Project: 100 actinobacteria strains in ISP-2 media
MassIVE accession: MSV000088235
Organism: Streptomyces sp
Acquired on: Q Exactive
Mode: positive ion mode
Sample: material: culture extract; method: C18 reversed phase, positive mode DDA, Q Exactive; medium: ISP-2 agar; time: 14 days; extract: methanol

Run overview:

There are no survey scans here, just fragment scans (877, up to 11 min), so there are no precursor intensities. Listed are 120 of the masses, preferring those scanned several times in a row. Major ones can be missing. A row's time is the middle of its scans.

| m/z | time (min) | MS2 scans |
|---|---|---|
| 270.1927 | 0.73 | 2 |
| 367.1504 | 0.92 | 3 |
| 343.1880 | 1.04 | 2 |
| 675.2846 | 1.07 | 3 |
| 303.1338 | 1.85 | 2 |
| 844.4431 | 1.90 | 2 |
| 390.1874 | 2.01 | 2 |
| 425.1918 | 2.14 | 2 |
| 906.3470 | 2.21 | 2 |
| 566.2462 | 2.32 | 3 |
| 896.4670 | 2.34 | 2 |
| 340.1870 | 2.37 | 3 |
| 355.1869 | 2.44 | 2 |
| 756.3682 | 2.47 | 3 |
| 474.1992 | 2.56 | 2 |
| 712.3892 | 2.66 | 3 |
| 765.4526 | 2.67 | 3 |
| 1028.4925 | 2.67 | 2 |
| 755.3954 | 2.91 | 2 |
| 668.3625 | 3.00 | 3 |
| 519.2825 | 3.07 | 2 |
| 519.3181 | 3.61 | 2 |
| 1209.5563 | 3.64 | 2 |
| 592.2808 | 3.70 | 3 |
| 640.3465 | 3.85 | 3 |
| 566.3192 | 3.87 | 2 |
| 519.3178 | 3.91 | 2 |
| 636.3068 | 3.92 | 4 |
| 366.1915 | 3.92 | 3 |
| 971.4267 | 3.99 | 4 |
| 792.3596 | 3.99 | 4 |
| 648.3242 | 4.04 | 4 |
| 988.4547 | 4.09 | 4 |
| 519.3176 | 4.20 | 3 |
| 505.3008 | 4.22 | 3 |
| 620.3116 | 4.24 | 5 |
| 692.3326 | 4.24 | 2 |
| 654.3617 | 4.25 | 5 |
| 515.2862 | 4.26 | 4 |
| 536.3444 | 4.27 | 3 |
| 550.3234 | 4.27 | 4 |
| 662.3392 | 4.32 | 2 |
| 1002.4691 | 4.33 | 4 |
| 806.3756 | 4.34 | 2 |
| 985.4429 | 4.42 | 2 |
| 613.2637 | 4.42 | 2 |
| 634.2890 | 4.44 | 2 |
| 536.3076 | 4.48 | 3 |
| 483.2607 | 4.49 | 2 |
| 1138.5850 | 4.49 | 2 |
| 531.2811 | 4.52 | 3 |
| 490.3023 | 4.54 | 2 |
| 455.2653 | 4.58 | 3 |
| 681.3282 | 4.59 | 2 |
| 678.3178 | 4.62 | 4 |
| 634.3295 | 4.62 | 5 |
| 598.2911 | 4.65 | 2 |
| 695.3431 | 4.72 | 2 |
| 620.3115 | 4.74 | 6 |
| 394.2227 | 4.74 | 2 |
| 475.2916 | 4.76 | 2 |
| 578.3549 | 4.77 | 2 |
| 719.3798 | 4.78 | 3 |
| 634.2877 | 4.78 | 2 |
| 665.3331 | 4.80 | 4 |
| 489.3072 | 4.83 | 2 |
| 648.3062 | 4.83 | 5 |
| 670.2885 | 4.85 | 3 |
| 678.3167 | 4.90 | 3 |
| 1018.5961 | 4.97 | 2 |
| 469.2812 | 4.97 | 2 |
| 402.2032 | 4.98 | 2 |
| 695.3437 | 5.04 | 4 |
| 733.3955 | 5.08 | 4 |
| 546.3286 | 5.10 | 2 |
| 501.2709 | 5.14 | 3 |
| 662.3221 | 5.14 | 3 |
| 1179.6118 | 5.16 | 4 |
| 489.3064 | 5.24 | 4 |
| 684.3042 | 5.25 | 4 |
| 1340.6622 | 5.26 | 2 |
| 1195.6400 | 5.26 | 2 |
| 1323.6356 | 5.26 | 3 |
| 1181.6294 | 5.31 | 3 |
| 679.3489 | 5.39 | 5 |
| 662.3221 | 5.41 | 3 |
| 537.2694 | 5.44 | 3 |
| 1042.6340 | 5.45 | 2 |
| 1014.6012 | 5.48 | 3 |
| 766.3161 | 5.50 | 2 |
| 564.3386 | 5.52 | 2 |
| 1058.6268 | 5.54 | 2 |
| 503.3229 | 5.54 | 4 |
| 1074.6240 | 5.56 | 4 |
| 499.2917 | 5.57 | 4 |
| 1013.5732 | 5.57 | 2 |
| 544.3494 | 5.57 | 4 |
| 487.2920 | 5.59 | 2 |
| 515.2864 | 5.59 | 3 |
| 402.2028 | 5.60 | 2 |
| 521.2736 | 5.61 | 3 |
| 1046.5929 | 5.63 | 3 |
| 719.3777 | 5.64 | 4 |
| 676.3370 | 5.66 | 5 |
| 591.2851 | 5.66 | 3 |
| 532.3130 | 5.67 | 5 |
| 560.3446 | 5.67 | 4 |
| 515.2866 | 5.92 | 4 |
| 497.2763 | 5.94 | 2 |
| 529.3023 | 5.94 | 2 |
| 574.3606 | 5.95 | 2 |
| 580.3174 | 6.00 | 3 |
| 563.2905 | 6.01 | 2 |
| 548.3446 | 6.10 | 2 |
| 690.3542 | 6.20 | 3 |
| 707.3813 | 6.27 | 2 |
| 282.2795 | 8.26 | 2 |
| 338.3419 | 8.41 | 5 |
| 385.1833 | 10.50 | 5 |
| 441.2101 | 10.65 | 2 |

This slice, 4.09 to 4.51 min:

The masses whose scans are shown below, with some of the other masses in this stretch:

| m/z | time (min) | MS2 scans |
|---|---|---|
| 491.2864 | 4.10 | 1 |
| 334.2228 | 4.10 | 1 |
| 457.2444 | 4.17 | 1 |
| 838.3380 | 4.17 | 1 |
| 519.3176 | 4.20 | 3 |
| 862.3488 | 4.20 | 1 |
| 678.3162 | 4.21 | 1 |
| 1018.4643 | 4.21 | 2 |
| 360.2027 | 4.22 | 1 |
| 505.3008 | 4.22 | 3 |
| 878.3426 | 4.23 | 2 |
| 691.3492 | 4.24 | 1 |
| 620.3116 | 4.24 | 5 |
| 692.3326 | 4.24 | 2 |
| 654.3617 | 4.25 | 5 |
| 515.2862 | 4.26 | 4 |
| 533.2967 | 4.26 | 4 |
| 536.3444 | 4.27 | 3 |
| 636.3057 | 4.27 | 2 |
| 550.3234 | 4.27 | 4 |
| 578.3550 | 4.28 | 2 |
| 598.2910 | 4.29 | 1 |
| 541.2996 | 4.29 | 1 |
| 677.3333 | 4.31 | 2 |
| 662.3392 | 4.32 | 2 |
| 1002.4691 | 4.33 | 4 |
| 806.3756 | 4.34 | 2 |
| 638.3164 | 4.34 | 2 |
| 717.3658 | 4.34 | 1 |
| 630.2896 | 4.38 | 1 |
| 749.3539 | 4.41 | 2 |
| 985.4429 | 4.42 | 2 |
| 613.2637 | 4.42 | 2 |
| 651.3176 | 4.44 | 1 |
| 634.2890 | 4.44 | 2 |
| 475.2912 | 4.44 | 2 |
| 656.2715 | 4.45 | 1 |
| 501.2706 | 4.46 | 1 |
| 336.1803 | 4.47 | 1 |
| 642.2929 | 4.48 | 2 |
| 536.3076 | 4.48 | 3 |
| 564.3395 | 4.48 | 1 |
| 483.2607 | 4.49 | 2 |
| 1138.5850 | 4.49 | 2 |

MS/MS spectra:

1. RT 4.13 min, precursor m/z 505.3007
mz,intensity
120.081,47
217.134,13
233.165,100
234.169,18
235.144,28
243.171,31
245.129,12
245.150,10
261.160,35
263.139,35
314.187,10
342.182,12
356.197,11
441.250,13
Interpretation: Likely formula C26H40N4O6 ([M+H]+, ion C26H41N4O6+).
Assigned peaks:
- 441.250 C24H33N4O4+
- 356.197 C20H26N3O3+
- 342.182 C19H24N3O3+
- 314.187 C18H24N3O2+
- 263.139 C14H19N2O3+
- 261.160 C15H21N2O2+
- 245.150 C11H21N2O4+
- 245.129 C14H17N2O2+
- 243.171 C12H23N2O3+
- 235.144 C13H19N2O2+
- 233.165 C14H21N2O+
- 217.134 C13H17N2O+

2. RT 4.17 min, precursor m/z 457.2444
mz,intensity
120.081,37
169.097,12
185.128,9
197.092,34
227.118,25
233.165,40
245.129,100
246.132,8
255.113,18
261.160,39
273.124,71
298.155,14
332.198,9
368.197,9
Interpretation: Likely formula C24H32N4O5 ([M+H]+, ion C24H33N4O5+).
Assigned peaks:
- 368.197 C21H26N3O3+ loss of C3H7NO2
- 332.198 C18H26N3O3+
- 298.155 C17H20N3O2+
- 273.124 C15H17N2O3+
- 261.160 C15H21N2O2+
- 255.113 C15H15N2O2+
- 245.129 C14H17N2O2+
- 233.165 C14H21N2O+
- 227.118 C14H15N2O+
- 197.092 C9H13N2O3+
- 185.128 C9H17N2O2+
- 169.097 C8H13N2O2+

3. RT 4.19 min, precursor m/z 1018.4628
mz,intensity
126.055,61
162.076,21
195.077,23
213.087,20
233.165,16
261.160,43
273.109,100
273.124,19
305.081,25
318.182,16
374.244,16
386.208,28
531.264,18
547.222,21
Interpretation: Low-mass fragments fit 126.055 C6H8NO2+. No confident formula. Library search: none.

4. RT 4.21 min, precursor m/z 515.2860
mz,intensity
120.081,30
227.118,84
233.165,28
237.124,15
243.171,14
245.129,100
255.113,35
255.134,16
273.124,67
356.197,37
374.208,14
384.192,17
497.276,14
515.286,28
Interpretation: Likely formula C27H38N4O6 ([M+H]+, ion C27H39N4O6+). Likely class: Carboxylic acids and derivatives.
Assigned peaks:
- 515.286 precursor
- 497.276 C27H37N4O5+ loss of H2O
- 384.192 C21H26N3O4+
- 374.208 C20H28N3O4+
- 356.197 C20H26N3O3+
- 273.124 C15H17N2O3+
- 255.134 C12H19N2O4+
- 255.113 C15H15N2O2+
- 245.129 C14H17N2O2+
- 243.171 C12H23N2O3+
- 237.124 C12H17N2O3+
- 233.165 C14H21N2O+
- 227.118 C14H15N2O+

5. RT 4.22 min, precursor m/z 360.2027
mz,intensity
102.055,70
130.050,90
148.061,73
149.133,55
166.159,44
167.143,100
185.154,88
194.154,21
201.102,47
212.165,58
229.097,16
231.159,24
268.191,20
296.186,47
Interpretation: Likely formula C17H29NO7 ([M+H]+, ion C17H30NO7+). Likely class: Carboxylic acids and derivatives.
Assigned peaks:
- 296.186 C16H26NO4+ loss of CH2O2 + H2O
- 268.191 C15H26NO3+ loss of C2H4O4
- 231.159 C12H23O4+
- 212.165 C12H22NO2+
- 194.154 C12H20NO+
- 185.154 C11H21O2+
- 167.143 C11H19O+
- 166.159 C11H20N+
- 149.133 C11H17+
- 148.061 C5H10NO4+
- 130.050 C5H8NO3+
- 102.055 C4H8NO2+
Possible structures for C17H29NO7 [M+H]+ (probability):
- O=C(O)CCCCCCCCCCC(=O)NC(CCC(=O)O)C(=O)O (in silico) 0.11
- CCOC(=O)CCCCCCCCC(=O)NC(CCC(=O)O)C(=O)O (in silico) 0.05
- not listed 0.84

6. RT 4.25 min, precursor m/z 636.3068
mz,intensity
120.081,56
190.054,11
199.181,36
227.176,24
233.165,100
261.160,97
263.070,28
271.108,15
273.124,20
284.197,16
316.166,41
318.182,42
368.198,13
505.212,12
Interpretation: Likely formula C30H45N5O8S ([M+H]+, ion C30H46N5O8S+). Likely class: Carboxylic acids and derivatives.
Assigned peaks:
- 505.212 C24H33N4O6S+
- 318.182 C17H24N3O3+
- 284.197 C14H26N3O3+
- 261.160 C15H21N2O2+
- 233.165 C14H21N2O+
- 227.176 C12H23N2O2+
- 199.181 C11H23N2O+
- 190.054 C7H12NO3S+

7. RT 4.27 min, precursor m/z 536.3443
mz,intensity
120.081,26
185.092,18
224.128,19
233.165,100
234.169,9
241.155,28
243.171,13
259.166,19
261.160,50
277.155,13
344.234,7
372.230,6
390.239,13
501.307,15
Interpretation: Likely formula C27H42N4O6 ([M+NH4]+, ion C27H46N5O6+).
Assigned peaks:
- 501.307 C27H41N4O5+ loss of H2O + NH3
- 390.239 C21H32N3O4+
- 344.234 C20H30N3O2+
- 277.155 C15H21N2O3+
- 261.160 C15H21N2O2+
- 259.166 C12H23N2O4+
- 243.171 C12H23N2O3+
- 241.155 C12H21N2O3+
- 233.165 C14H21N2O+
- 224.128 C12H18NO3+
- 185.092 C8H13N2O3+

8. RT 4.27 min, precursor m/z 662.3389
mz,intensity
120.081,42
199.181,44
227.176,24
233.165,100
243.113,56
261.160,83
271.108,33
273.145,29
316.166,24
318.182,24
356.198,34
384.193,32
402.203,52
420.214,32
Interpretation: No confident formula. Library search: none.

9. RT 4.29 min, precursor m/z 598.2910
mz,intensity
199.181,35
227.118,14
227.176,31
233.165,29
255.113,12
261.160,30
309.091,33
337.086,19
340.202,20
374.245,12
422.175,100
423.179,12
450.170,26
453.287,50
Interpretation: Likely formula C27H40N4O8S ([M+NH4]+, ion C27H44N5O8S+). Likely class: Carboxylic acids and derivatives.
Assigned peaks:
- 450.170 C21H28N3O6S+
- 422.175 C20H28N3O5S+
- 374.245 C21H32N3O3+
- 337.086 C15H17N2O5S+
- 261.160 C15H21N2O2+
- 233.165 C14H21N2O+
- 227.176 C12H23N2O2+
- 199.181 C11H23N2O+

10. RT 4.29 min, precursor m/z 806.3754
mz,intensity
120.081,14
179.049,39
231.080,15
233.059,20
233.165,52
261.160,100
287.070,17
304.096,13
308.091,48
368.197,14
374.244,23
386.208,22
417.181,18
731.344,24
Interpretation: Precursor loses C2H5NO2 to 731.344. No confident formula. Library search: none.

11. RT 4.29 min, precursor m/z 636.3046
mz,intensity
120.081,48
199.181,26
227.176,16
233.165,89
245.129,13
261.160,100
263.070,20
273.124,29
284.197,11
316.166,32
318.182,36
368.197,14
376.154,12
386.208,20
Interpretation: Likely formula C30H45N5O8S ([M+H]+, ion C30H46N5O8S+). Likely class: Carboxylic acids and derivatives.
Assigned peaks:
- 376.154 C15H26N3O6S+
- 318.182 C17H24N3O3+
- 284.197 C14H26N3O3+
- 261.160 C15H21N2O2+
- 245.129 C14H17N2O2+
- 233.165 C14H21N2O+
- 227.176 C12H23N2O2+
- 199.181 C11H23N2O+

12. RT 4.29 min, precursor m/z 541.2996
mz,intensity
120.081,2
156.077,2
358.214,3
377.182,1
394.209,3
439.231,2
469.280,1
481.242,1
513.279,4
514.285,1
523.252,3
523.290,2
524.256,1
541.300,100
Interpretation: Comes out with scan 7, and the two masses fit one molecule, C27H42N4O6, as [M+NH4]+ there and [M+Na]+ here. That would make the ion C27H42N4NaO6+.
Assigned peaks:
- 541.300 precursor
- 523.290 C27H40N4NaO5+ loss of H2O
- 513.279 C26H40N3NaO6+•
- 481.242 C24H34N4NaO5+ loss of C3H8O
- 439.231 C22H32N4NaO4+
- 394.209 C21H29N3NaO3+
- 156.077 C6H10N3O2+

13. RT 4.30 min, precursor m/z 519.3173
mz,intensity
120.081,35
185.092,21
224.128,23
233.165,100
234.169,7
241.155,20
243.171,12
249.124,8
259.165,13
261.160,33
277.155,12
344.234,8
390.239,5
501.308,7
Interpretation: Comes out with scan 7, and together they fit one molecule, C27H42N4O6, as [M+NH4]+ there and [M+H]+ here. So this ion is probably C27H43N4O6+.
Assigned peaks:
- 501.308 C27H41N4O5+ loss of H2O
- 390.239 C21H32N3O4+
- 344.234 C20H30N3O2+
- 277.155 C15H21N2O3+
- 261.160 C15H21N2O2+
- 259.165 C12H23N2O4+
- 249.124 C13H17N2O3+
- 243.171 C12H23N2O3+
- 241.155 C12H21N2O3+
- 233.165 C14H21N2O+
- 224.128 C12H18NO3+
- 185.092 C8H13N2O3+

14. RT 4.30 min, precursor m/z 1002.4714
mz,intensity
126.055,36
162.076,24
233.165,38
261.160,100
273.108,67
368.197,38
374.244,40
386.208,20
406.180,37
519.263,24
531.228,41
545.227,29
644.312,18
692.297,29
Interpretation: Low-mass fragments fit 126.055 C6H8NO2+. No confident formula. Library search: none.

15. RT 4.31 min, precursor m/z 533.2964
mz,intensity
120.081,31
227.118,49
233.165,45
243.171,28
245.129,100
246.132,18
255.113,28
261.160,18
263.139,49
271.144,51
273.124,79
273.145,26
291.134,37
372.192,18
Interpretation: Likely formula C27H40N4O7 ([M+H]+, ion C27H41N4O7+). Likely class: Carboxylic acids and derivatives.
Assigned peaks:
- 372.192 C20H26N3O4+
- 291.134 C15H19N2O4+
- 273.145 C12H21N2O5+
- 273.124 C15H17N2O3+
- 271.144 C16H19N2O2+
- 263.139 C14H19N2O3+
- 261.160 C15H21N2O2+
- 255.113 C15H15N2O2+
- 245.129 C14H17N2O2+
- 243.171 C12H23N2O3+
- 233.165 C14H21N2O+
- 227.118 C14H15N2O+

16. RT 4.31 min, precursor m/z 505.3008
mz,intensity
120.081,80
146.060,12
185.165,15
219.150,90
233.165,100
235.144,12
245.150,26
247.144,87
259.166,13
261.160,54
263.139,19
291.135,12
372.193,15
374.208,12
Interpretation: Likely formula C26H40N4O6 ([M+H]+, ion C26H41N4O6+).
Assigned peaks:
- 374.208 C20H28N3O4+
- 372.193 C20H26N3O4+
- 291.135 C15H19N2O4+
- 263.139 C14H19N2O3+
- 261.160 C15H21N2O2+
- 259.166 C12H23N2O4+
- 247.144 C14H19N2O2+
- 245.150 C11H21N2O4+
- 235.144 C13H19N2O2+
- 233.165 C14H21N2O+
- 219.150 C13H19N2O+
- 185.165 C10H21N2O+
- 146.060 C9H8NO+

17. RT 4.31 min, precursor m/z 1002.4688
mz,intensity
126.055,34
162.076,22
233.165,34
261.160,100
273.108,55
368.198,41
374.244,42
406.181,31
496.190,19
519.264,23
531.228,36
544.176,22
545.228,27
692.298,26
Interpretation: Low-mass fragments fit 126.055 C6H8NO2+. No confident formula. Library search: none.

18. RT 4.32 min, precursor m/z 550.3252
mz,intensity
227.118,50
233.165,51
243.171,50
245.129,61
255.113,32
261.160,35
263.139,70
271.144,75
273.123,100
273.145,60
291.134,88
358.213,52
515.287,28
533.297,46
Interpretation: Likely formula C27H40N4O7 ([M+NH4]+, ion C27H44N5O7+).
Assigned peaks:
- 533.297 C27H41N4O7+ loss of NH3
- 515.287 C27H39N4O6+ loss of H2O + NH3
- 358.213 C20H28N3O3+
- 291.134 C15H19N2O4+
- 273.145 C12H21N2O5+
- 273.123 C15H17N2O3+
- 271.144 C16H19N2O2+
- 263.139 C14H19N2O3+
- 261.160 C15H21N2O2+
- 255.113 C15H15N2O2+
- 245.129 C14H17N2O2+
- 243.171 C12H23N2O3+
- 233.165 C14H21N2O+
- 227.118 C14H15N2O+

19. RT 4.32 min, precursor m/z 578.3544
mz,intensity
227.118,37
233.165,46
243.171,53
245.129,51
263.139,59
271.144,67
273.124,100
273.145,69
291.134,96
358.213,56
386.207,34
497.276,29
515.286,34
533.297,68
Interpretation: Likely formula C29H47N5O7 ([M+H]+, ion C29H48N5O7+). A better scan would help confirm this.
Assigned peaks:
- 533.297 C27H41N4O7+ loss of C2H7N
- 515.286 C27H39N4O6+
- 497.276 C27H37N4O5+
- 386.207 C21H28N3O4+
- 358.213 C20H28N3O3+
- 291.134 C15H19N2O4+
- 273.145 C12H21N2O5+
- 273.124 C15H17N2O3+
- 271.144 C16H19N2O2+
- 263.139 C14H19N2O3+
- 245.129 C14H17N2O2+
- 243.171 C12H23N2O3+
- 233.165 C14H21N2O+
- 227.118 C14H15N2O+

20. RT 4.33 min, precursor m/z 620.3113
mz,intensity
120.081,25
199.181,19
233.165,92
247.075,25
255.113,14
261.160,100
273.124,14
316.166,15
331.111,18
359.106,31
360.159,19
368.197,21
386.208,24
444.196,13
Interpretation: Likely formula C30H45N5O7S ([M+H]+, ion C30H46N5O7S+).
Assigned peaks:
- 444.196 C23H30N3O4S+
- 360.159 C15H26N3O5S+
- 359.106 C18H19N2O4S+
- 261.160 C15H21N2O2+
- 233.165 C14H21N2O+
- 199.181 C11H23N2O+

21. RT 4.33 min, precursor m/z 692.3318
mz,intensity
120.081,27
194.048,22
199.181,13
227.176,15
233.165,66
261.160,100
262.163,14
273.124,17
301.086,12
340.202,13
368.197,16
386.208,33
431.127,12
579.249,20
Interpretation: Likely formula C33H49N5O9S ([M+H]+, ion C33H50N5O9S+).
Assigned peaks:
- 579.249 C27H39N4O8S+
- 431.127 C21H23N2O6S+
- 261.160 C15H21N2O2+
- 233.165 C14H21N2O+
- 227.176 C12H23N2O2+
- 199.181 C11H23N2O+
- 194.048 C6H12NO4S+

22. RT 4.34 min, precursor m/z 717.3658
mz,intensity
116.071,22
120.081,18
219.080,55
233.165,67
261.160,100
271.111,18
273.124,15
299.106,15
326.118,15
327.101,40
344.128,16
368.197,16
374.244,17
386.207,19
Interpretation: Low-mass fragments fit 116.071 C5H10NO2+. No confident formula. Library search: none.

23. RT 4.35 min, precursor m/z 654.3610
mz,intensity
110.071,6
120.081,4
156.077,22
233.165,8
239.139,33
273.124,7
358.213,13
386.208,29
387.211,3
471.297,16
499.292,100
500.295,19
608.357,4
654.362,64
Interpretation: Likely formula C33H47N7O7 ([M+H]+, ion C33H48N7O7+).
Assigned peaks:
- 654.362 precursor
- 608.357 C32H46N7O5+ loss of CH2O2
- 499.292 C27H39N4O5+
- 471.297 C26H39N4O4+
- 358.213 C20H28N3O3+
- 273.124 C15H17N2O3+
- 239.139 C12H19N2O3+
- 233.165 C14H21N2O+
- 156.077 C6H10N3O2+
- 110.071 C5H8N3+

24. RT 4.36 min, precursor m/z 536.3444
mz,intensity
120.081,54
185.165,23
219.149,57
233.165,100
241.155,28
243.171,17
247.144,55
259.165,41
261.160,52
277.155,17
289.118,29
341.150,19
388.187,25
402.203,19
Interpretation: Likely formula C27H42N4O6 ([M+NH4]+, ion C27H46N5O6+).
Assigned peaks:
- 402.203 C23H30O6+•
- 388.187 C22H28O6+•
- 289.118 C15H17N2O4+
- 277.155 C15H21N2O3+
- 261.160 C15H21N2O2+
- 259.165 C12H23N2O4+
- 247.144 C14H19N2O2+
- 243.171 C12H23N2O3+
- 241.155 C12H21N2O3+
- 233.165 C14H21N2O+
- 219.149 C13H19N2O+
- 185.165 C10H21N2O+

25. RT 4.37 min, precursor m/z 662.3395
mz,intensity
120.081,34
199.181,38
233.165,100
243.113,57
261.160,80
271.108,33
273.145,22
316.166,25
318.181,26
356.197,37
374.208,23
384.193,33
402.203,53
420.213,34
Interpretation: No confident formula. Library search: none.

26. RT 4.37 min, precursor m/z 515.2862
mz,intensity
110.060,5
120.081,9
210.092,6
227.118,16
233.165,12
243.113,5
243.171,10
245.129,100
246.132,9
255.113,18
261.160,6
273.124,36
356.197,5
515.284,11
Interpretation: Comes out with scan 18, and the two masses fit one molecule, C27H40N4O7, as [M+NH4]+ there and [M+H-H2O]+ here. So this ion is probably C27H39N4O6+.
Assigned peaks:
- 515.284 precursor
- 356.197 C20H26N3O3+
- 273.124 C15H17N2O3+
- 261.160 C15H21N2O2+
- 255.113 C15H15N2O2+
- 245.129 C14H17N2O2+
- 243.171 C12H23N2O3+
- 243.113 C14H15N2O2+
- 233.165 C14H21N2O+
- 227.118 C14H15N2O+
- 210.092 C14H12NO+
- 110.060 C6H8NO+

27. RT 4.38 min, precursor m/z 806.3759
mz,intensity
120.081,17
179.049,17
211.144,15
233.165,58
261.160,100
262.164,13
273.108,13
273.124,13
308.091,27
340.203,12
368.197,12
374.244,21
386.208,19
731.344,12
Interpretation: Precursor loses C2H5NO2 to 731.344. No confident formula. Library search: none.

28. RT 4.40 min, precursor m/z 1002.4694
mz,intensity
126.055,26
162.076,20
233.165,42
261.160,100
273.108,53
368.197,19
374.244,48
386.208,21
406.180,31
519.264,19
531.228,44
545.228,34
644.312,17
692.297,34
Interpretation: Low-mass fragments fit 126.055 C6H8NO2+. No confident formula. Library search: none.

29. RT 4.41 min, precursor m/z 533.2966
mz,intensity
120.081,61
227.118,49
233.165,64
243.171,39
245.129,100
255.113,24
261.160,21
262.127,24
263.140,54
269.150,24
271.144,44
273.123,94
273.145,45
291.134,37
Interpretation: Likely formula C27H40N4O7 ([M+H]+, ion C27H41N4O7+). Likely class: Carboxylic acids and derivatives.
Assigned peaks:
- 291.134 C15H19N2O4+
- 273.145 C12H21N2O5+
- 273.123 C15H17N2O3+
- 271.144 C16H19N2O2+
- 269.150 C13H21N2O4+
- 263.140 C14H19N2O3+
- 261.160 C15H21N2O2+
- 255.113 C15H15N2O2+
- 245.129 C14H17N2O2+
- 243.171 C12H23N2O3+
- 233.165 C14H21N2O+
- 227.118 C14H15N2O+

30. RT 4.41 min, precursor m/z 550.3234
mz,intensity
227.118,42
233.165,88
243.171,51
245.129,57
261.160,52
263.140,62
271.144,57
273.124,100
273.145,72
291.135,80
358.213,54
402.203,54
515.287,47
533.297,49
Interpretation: Likely formula C27H40N4O7 ([M+NH4]+, ion C27H44N5O7+).
Assigned peaks:
- 533.297 C27H41N4O7+ loss of NH3
- 515.287 C27H39N4O6+ loss of H2O + NH3
- 402.203 C21H28N3O5+
- 358.213 C20H28N3O3+
- 291.135 C15H19N2O4+
- 273.145 C12H21N2O5+
- 273.124 C15H17N2O3+
- 271.144 C16H19N2O2+
- 263.140 C14H19N2O3+
- 261.160 C15H21N2O2+
- 245.129 C14H17N2O2+
- 243.171 C12H23N2O3+
- 233.165 C14H21N2O+
- 227.118 C14H15N2O+

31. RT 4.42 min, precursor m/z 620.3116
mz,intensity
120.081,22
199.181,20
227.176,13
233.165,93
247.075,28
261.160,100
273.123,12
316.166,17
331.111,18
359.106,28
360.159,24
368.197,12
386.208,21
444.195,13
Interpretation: Likely formula C30H45N5O7S ([M+H]+, ion C30H46N5O7S+).
Assigned peaks:
- 444.195 C23H30N3O4S+
- 360.159 C15H26N3O5S+
- 359.106 C18H19N2O4S+
- 261.160 C15H21N2O2+
- 233.165 C14H21N2O+
- 227.176 C12H23N2O2+
- 199.181 C11H23N2O+

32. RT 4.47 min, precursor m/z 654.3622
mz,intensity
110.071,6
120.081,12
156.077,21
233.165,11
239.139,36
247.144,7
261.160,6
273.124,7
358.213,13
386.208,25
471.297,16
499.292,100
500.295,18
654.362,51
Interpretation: Likely formula C33H47N7O7 ([M+H]+, ion C33H48N7O7+).
Assigned peaks:
- 654.362 precursor
- 499.292 C27H39N4O5+
- 471.297 C26H39N4O4+
- 358.213 C20H28N3O3+
- 273.124 C15H17N2O3+
- 261.160 C15H21N2O2+
- 247.144 C14H19N2O2+
- 239.139 C12H19N2O3+
- 233.165 C14H21N2O+
- 156.077 C6H10N3O2+
- 110.071 C5H8N3+

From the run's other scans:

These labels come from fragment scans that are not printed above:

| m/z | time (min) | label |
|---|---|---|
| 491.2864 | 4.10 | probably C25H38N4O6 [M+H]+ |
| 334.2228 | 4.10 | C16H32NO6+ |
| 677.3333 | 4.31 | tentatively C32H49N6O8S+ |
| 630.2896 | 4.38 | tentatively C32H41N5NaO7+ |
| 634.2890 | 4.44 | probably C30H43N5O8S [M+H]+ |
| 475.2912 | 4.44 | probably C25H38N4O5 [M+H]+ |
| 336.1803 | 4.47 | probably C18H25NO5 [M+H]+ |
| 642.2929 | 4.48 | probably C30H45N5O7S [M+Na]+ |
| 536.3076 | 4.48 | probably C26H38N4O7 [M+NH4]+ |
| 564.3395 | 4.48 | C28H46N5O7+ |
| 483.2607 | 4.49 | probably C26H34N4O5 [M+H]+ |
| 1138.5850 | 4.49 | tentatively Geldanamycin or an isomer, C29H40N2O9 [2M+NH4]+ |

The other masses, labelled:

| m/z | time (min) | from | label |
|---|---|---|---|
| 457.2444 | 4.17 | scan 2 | probably C24H32N4O5 [M+H]+ |
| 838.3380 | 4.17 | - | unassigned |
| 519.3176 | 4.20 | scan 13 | probably C27H42N4O6 [M+H]+ |
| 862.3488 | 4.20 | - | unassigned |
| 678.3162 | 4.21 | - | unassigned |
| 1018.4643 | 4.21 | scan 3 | unassigned |
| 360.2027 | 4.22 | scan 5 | probably C17H29NO7 [M+H]+ |
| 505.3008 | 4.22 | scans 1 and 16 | probably C26H40N4O6 [M+H]+ |
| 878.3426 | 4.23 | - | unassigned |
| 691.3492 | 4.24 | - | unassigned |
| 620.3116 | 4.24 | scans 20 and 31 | probably C30H45N5O7S [M+H]+ |
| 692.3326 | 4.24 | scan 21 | probably C33H49N5O9S [M+H]+ |
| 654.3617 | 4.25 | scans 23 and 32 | probably C33H47N7O7 [M+H]+ |
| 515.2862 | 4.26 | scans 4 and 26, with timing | probably [M+H-H2O]+ of the molecule that gives 550.3234 (C27H40N4O7) |
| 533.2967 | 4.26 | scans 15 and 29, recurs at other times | probably C27H40N4O7 [M+H]+ (perhaps background, or a peak's tail) |
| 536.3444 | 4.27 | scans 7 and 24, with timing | probably [M+NH4]+ of the molecule that gives 519.3176 (C27H42N4O6) |
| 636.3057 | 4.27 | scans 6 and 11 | probably C30H45N5O8S [M+H]+ |
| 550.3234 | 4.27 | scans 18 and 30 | probably C27H40N4O7 [M+NH4]+ |
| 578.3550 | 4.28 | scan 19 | probably C29H47N5O7 [M+H]+ |
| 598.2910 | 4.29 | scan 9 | probably C27H40N4O8S [M+NH4]+ |
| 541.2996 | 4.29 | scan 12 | probably C27H42N4O6 [M+Na]+ |
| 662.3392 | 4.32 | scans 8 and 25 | unassigned |
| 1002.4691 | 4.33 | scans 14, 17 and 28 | unassigned |
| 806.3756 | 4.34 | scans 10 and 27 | unassigned |
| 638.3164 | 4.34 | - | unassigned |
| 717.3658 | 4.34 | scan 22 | unassigned |
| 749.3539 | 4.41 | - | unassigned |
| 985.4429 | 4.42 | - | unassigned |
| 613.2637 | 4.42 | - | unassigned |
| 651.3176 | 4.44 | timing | probably [M+NH4]+ of the molecule that gives 634.2890 (C30H43N5O8S) |
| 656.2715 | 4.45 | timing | probably [M+Na]+ of the molecule that gives 634.2890 (C30H43N5O8S) |
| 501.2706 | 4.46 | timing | probably [M+H-H2O]+ of the molecule that gives 536.3076 (C26H38N4O7) |

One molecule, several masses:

- At 4.20 min, 2 masses probably come from one molecule, C27H42N4O6: 519.3176 [M+H]+ and 536.3444 [M+NH4]+.
- At 4.27 min, 2 masses probably come from one molecule, C27H40N4O7: 550.3234 [M+NH4]+ and 515.2862 [M+H-H2O]+.
- At 4.44 min, 3 masses probably come from one molecule, C30H43N5O8S: 634.2890 [M+H]+, 656.2715 [M+Na]+ and 651.3176 [M+NH4]+.
- At 4.48 min, 2 masses probably come from one molecule, C26H38N4O7: 536.3076 [M+NH4]+ and 501.2706 [M+H-H2O]+.